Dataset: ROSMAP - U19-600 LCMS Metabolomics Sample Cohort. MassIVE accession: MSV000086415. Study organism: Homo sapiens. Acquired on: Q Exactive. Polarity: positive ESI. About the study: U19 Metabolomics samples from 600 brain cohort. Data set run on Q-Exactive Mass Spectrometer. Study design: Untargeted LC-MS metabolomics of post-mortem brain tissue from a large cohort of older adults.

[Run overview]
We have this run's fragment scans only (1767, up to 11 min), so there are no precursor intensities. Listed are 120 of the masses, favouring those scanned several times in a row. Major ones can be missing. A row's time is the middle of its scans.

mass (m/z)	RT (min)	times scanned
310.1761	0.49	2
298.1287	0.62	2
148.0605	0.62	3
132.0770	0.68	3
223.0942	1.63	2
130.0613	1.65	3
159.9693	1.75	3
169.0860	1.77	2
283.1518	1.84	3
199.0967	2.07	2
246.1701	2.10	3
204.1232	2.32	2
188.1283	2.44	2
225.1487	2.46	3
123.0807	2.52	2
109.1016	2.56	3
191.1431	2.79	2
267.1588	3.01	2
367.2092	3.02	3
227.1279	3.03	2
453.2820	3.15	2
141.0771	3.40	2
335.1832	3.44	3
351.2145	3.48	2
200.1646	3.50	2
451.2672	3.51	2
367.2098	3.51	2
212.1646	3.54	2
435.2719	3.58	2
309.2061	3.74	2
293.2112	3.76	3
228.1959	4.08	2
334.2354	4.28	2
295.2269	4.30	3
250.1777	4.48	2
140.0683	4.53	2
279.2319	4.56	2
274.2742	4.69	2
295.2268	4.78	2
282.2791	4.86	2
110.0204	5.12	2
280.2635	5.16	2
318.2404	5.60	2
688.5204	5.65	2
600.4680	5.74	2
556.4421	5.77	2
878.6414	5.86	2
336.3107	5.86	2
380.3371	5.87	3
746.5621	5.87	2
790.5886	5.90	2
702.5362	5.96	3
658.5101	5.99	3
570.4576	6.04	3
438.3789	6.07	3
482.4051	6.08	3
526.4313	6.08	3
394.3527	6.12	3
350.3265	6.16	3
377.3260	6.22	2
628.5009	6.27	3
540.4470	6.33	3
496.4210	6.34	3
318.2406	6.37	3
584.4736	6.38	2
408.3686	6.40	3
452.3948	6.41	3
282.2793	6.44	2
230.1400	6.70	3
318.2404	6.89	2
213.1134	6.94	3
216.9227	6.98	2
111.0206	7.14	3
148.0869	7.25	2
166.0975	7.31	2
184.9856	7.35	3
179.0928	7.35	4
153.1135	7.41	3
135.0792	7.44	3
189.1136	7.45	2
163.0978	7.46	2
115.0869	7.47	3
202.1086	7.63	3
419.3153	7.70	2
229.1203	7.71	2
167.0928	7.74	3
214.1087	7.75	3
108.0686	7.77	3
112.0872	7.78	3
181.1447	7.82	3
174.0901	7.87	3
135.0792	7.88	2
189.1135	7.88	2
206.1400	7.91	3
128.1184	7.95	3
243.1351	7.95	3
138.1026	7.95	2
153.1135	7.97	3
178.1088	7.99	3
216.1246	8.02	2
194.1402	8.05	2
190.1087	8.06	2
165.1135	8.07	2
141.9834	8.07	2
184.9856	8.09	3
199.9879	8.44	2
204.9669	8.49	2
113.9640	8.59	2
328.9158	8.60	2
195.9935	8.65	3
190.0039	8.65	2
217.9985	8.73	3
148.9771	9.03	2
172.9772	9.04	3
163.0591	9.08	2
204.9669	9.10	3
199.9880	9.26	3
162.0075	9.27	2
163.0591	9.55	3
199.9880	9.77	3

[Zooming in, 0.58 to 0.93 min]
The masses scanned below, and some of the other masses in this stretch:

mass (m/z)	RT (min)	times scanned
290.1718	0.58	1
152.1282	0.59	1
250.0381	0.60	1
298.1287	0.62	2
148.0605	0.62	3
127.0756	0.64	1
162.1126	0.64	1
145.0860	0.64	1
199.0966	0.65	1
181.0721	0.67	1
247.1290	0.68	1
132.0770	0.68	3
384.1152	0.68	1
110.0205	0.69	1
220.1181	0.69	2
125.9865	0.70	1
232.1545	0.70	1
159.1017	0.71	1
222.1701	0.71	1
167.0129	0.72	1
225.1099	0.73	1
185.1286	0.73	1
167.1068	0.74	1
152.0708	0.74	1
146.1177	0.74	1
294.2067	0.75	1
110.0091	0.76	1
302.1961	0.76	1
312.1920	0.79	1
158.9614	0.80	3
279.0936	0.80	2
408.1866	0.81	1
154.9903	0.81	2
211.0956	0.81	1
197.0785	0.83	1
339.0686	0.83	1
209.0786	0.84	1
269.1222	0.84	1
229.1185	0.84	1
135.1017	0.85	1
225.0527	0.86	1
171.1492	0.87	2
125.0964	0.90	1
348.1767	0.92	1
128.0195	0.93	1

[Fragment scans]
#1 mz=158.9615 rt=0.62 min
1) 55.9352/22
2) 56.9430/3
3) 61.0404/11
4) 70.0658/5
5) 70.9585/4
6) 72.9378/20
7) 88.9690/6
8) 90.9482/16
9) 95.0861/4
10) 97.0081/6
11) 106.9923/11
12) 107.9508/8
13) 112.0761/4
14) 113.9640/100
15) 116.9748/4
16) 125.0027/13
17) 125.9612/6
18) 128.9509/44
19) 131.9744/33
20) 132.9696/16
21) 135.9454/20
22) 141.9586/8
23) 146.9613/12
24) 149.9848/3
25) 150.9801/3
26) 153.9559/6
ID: Likely salt cluster ion.

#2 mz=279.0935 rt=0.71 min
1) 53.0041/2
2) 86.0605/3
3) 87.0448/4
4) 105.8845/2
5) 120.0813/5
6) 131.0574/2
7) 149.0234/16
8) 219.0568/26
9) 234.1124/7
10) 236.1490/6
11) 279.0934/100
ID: Fragments with one fitting formula: 120.0813 C8H10N+. Possible markers: 120.0813 (phenylalanine immonium).

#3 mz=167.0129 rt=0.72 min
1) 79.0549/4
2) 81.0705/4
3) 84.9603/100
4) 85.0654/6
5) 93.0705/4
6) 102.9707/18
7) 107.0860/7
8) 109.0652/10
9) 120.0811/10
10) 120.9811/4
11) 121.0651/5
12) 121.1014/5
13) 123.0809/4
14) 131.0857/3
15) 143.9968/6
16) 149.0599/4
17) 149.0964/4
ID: Probably not a sample metabolite as such: calcium adduct ion, CaC5H7N2O2+.

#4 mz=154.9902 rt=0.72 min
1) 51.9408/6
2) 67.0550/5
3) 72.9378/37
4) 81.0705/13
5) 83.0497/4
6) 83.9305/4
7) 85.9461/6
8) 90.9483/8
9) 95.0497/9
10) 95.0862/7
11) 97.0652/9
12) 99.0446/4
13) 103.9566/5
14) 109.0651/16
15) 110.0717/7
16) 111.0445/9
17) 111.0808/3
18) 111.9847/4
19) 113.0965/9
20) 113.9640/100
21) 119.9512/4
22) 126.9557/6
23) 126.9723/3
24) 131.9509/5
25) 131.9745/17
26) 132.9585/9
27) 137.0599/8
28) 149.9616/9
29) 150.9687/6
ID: Probably not a sample metabolite as such: iron adduct ion, FeC4H7N2O+.

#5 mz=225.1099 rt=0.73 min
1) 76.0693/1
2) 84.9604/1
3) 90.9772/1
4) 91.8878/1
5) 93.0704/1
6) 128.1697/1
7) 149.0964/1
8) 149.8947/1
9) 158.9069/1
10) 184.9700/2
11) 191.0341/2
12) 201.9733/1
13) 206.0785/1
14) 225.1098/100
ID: Composition C10H18NaO4+; not identified further. This ion alone may not settle the call.

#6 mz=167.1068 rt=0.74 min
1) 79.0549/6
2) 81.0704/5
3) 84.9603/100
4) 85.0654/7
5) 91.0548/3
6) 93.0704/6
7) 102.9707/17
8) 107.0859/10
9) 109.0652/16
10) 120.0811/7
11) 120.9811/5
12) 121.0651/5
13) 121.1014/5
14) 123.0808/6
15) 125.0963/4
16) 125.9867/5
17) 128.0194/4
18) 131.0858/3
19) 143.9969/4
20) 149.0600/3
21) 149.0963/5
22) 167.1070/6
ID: Likely formula C10H14O2 ([M+H]+, ion C10H15O2+). Some main peaks are unassigned, so the spectrum may be mixed.

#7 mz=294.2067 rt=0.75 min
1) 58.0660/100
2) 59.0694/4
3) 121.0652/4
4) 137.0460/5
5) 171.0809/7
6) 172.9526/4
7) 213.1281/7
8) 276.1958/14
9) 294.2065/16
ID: Likely formula C17H27NO3 ([M+H]+, ion C17H28NO3+). This scan alone may not settle the call.
Possible structures for C17H27NO3 [M+H]+ (probability):
  CC1=C2CCC(C)(O)C2C2OC(=O)C(CN(C)C)C2CC1, p=19%
  DMAPT, CC1=CCCC2(C)OC2C2OC(=O)C(CN(C)C)C2CC1, p=9%
  CCNCC1C(=O)OC2C1CCC(C)=CCCC1(C)OC21, p=3%
  other, p=69%

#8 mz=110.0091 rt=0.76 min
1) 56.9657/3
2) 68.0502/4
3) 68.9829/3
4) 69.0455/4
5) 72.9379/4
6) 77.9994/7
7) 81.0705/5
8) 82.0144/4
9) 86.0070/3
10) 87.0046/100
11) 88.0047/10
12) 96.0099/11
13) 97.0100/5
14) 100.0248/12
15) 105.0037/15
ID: Probably not a sample metabolite as such: magnesium adduct ion, MgC3H4NO2+.

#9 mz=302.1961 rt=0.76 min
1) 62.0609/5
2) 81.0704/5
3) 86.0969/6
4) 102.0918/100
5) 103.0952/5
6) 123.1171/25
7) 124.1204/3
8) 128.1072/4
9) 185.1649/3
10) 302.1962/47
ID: Peaks explained: 123.1171 C9H15+, 102.0918 C5H12NO+, 86.0969 C5H12N+, 81.0704 C6H9+. Tentatively CC1(C)CC(OC(=O)CCC(=O)O)CC(C)(C)N1CCO (C15H27NO5, [M+H]+).
Possible structures for C15H27NO5 [M+H]+ (probability):
  CC1(C)CC(OC(=O)CCC(=O)O)CC(C)(C)N1CCO, p=65%
  CC1(C)CC(O)CC(C)(C)N1CCOC(=O)CCC(=O)O, p=5%
  CCON1C(C)(C)CC(OC(=O)CCC(=O)O)CC1(C)C, p=4%
  CC(O)N1C(C)(C)CC(OC(=O)CCC(=O)O)CC1(C)C, p=3%
  other, p=23%

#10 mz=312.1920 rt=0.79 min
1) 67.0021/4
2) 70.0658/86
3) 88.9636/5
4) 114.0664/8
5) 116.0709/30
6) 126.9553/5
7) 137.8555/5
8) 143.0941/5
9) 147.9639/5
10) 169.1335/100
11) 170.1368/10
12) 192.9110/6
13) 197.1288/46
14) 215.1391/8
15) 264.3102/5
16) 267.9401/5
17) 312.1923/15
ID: [M+H]+ of C15H25N3O4; a weak lead is Pro-Val-Pro, CC(C)C(NC(=O)C1CCCN1)C(=O)N1CCCC1C(=O)O or something close to it.

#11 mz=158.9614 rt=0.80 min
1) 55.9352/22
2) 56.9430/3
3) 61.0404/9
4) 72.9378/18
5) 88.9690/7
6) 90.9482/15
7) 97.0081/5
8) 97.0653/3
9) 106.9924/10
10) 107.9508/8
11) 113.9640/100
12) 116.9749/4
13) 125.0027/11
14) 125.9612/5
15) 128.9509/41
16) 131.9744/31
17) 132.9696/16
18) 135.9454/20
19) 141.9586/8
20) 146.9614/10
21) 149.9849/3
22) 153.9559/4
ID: Likely salt cluster ion.

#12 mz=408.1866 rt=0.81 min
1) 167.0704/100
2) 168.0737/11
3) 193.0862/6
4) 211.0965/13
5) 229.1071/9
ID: [M+NH4]+ of C17H26O10; a weak lead is COc1cc(CC(O)CO)cc(OC)c1OC1OC(CO)C(O)C(O)C1O or something close to it.

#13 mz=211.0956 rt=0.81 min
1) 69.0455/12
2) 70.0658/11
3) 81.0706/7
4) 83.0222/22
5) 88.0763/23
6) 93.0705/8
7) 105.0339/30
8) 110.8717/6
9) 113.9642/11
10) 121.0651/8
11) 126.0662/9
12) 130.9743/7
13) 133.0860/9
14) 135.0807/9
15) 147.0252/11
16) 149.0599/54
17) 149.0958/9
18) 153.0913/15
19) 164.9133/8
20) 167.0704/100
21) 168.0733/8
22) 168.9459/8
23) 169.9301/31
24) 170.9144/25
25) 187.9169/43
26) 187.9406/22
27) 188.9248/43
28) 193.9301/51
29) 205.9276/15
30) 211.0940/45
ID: Fragments with one fitting formula: 135.0807 C9H11O+, 133.0860 C6H13O3+, 126.0662 C5H8N3O+, 88.0763 C4H10NO+, 70.0658 C4H8N+.

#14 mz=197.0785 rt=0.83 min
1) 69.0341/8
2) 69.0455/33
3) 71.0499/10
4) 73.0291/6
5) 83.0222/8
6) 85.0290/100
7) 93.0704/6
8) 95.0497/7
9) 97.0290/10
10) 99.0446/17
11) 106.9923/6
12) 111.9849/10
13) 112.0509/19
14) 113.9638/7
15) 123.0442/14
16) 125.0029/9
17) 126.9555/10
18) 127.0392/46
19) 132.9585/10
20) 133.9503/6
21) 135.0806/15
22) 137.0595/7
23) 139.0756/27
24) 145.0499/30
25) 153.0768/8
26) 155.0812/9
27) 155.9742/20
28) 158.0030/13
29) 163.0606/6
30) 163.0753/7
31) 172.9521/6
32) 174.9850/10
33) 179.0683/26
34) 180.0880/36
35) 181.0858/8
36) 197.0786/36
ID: Precursor loses H2O to 179.0683. Fragments with one fitting formula: 145.0499 C6H9O4+, 127.0392 C6H7O3+, 112.0509 C4H6N3O+, 99.0446 C5H7O2+, 85.0290 C4H5O2+.

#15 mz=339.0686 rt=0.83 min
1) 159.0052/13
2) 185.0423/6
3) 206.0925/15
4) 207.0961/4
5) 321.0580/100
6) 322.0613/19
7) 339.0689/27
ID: Assigned product ions: 185.0423 C6H10NaO5+, 159.0052 C7H4NaO3+. Likely formula C13H16O9 ([M+Na]+, ion C13H16NaO9+).

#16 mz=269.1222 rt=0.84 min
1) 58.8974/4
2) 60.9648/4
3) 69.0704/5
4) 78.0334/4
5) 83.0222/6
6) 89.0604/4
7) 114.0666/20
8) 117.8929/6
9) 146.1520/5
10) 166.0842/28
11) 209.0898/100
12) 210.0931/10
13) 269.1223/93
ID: Peaks explained: 209.0898 C8H14N2NaO3+, 166.0842 C7H13NNaO2+, 114.0666 C4H8N3O+, 69.0704 C5H9+. Tentative composition C9H18N4NaO4+.
Possible structures for C9H18N4O4 [M+Na]+ (probability):
  CCOC(=O)C(N)CCCNC(=O)N(C)N=O (in silico), p=12%
  other, p=88%

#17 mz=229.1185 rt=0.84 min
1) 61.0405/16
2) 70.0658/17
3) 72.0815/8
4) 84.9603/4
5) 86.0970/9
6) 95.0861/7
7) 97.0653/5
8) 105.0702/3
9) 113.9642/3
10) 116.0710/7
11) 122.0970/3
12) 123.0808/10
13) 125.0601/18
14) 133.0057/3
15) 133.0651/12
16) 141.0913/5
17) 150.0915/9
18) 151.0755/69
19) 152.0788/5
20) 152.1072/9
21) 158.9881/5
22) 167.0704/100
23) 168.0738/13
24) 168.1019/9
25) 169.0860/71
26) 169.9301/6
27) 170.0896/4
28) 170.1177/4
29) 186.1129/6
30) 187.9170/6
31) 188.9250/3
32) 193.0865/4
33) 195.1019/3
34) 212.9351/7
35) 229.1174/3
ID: Fragment formulas: 169.0860 C9H13O3+, 167.0704 C9H11O3+. Likely formula C10H16N2O4 ([M+H]+, ion C10H17N2O4+).

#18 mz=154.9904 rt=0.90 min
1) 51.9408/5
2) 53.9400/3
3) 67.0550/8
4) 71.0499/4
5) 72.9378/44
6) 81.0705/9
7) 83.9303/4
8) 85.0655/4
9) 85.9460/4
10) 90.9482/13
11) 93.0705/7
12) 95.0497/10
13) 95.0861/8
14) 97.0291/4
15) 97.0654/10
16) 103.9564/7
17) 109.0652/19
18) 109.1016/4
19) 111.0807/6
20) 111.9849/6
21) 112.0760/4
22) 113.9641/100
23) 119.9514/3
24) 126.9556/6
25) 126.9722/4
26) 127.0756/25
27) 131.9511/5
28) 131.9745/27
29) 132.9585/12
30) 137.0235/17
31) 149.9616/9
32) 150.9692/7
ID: Likely inorganic or metal-containing ion.

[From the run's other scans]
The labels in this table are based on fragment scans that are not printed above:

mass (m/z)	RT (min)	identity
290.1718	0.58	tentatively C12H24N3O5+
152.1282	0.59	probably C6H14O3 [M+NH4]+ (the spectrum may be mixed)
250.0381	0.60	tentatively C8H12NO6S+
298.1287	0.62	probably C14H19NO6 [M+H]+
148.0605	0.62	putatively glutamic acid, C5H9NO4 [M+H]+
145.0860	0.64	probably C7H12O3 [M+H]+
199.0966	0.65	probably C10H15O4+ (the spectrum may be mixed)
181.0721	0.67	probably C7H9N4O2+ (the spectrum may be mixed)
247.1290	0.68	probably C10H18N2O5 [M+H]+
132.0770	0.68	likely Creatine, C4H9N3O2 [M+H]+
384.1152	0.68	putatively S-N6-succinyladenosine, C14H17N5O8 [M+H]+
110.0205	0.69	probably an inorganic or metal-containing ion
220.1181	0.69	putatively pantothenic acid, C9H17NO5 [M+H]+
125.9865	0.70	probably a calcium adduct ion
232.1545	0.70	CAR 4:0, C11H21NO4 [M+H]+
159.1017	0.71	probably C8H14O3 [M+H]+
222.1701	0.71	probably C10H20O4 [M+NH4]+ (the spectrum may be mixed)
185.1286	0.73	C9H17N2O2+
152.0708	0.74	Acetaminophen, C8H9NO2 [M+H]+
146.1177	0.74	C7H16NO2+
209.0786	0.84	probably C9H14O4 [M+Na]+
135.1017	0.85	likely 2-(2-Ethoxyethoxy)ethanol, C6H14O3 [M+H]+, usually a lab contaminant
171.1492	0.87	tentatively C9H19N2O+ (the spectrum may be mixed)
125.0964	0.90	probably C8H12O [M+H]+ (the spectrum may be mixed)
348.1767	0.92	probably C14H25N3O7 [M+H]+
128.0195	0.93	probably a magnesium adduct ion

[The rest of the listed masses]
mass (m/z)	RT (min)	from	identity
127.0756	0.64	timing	probably [M+H-H2O]+ of the molecule that gives 145.0860 (C7H12O3)
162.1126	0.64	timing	probably [M+NH4]+ of the molecule that gives 145.0860 (C7H12O3)
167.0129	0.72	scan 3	probably a calcium adduct ion
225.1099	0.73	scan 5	probably C10H18NaO4+
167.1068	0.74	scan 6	probably C10H14O2 [M+H]+ (the spectrum may be mixed)
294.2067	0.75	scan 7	probably C17H27NO3 [M+H]+
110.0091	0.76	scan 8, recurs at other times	probably a magnesium adduct ion (perhaps background, or a peak's tail)
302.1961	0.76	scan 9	tentatively CC1(C)CC(OC(=O)CCC(=O)O)CC(C)(C)N1CCO, C15H27NO5 [M+H]+, usually a lab contaminant
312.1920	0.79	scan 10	tentatively Pro-Val-Pro or an isomer, C15H25N3O4 [M+H]+
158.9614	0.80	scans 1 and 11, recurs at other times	probably a salt cluster ion (perhaps background, or a peak's tail)
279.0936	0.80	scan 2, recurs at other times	unassigned (perhaps background, or a peak's tail)
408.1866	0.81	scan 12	tentatively COc1cc(CC(O)CO)cc(OC)c1OC1OC(CO)C(O)C(O)C1O or an isomer, C17H26O10 [M+NH4]+
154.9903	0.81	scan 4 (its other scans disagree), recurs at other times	probably an iron adduct ion (perhaps background, or a peak's tail)
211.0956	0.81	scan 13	unassigned
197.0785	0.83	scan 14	unassigned
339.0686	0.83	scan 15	probably C13H16O9 [M+Na]+
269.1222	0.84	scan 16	tentatively C9H18N4NaO4+
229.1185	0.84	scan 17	probably C10H16N2O4 [M+H]+
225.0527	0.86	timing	probably [M+K]+ of the molecule that gives 209.0786 (C9H14O4)

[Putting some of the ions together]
- At 0.64 min, 3 masses probably come from one molecule, C7H12O3: 145.0860 [M+H]+, 162.1126 [M+NH4]+ and 127.0756 [M+H-H2O]+.
- At 0.84 min, 2 masses probably come from one molecule, C9H14O4: 209.0786 [M+Na]+ and 225.0527 [M+K]+.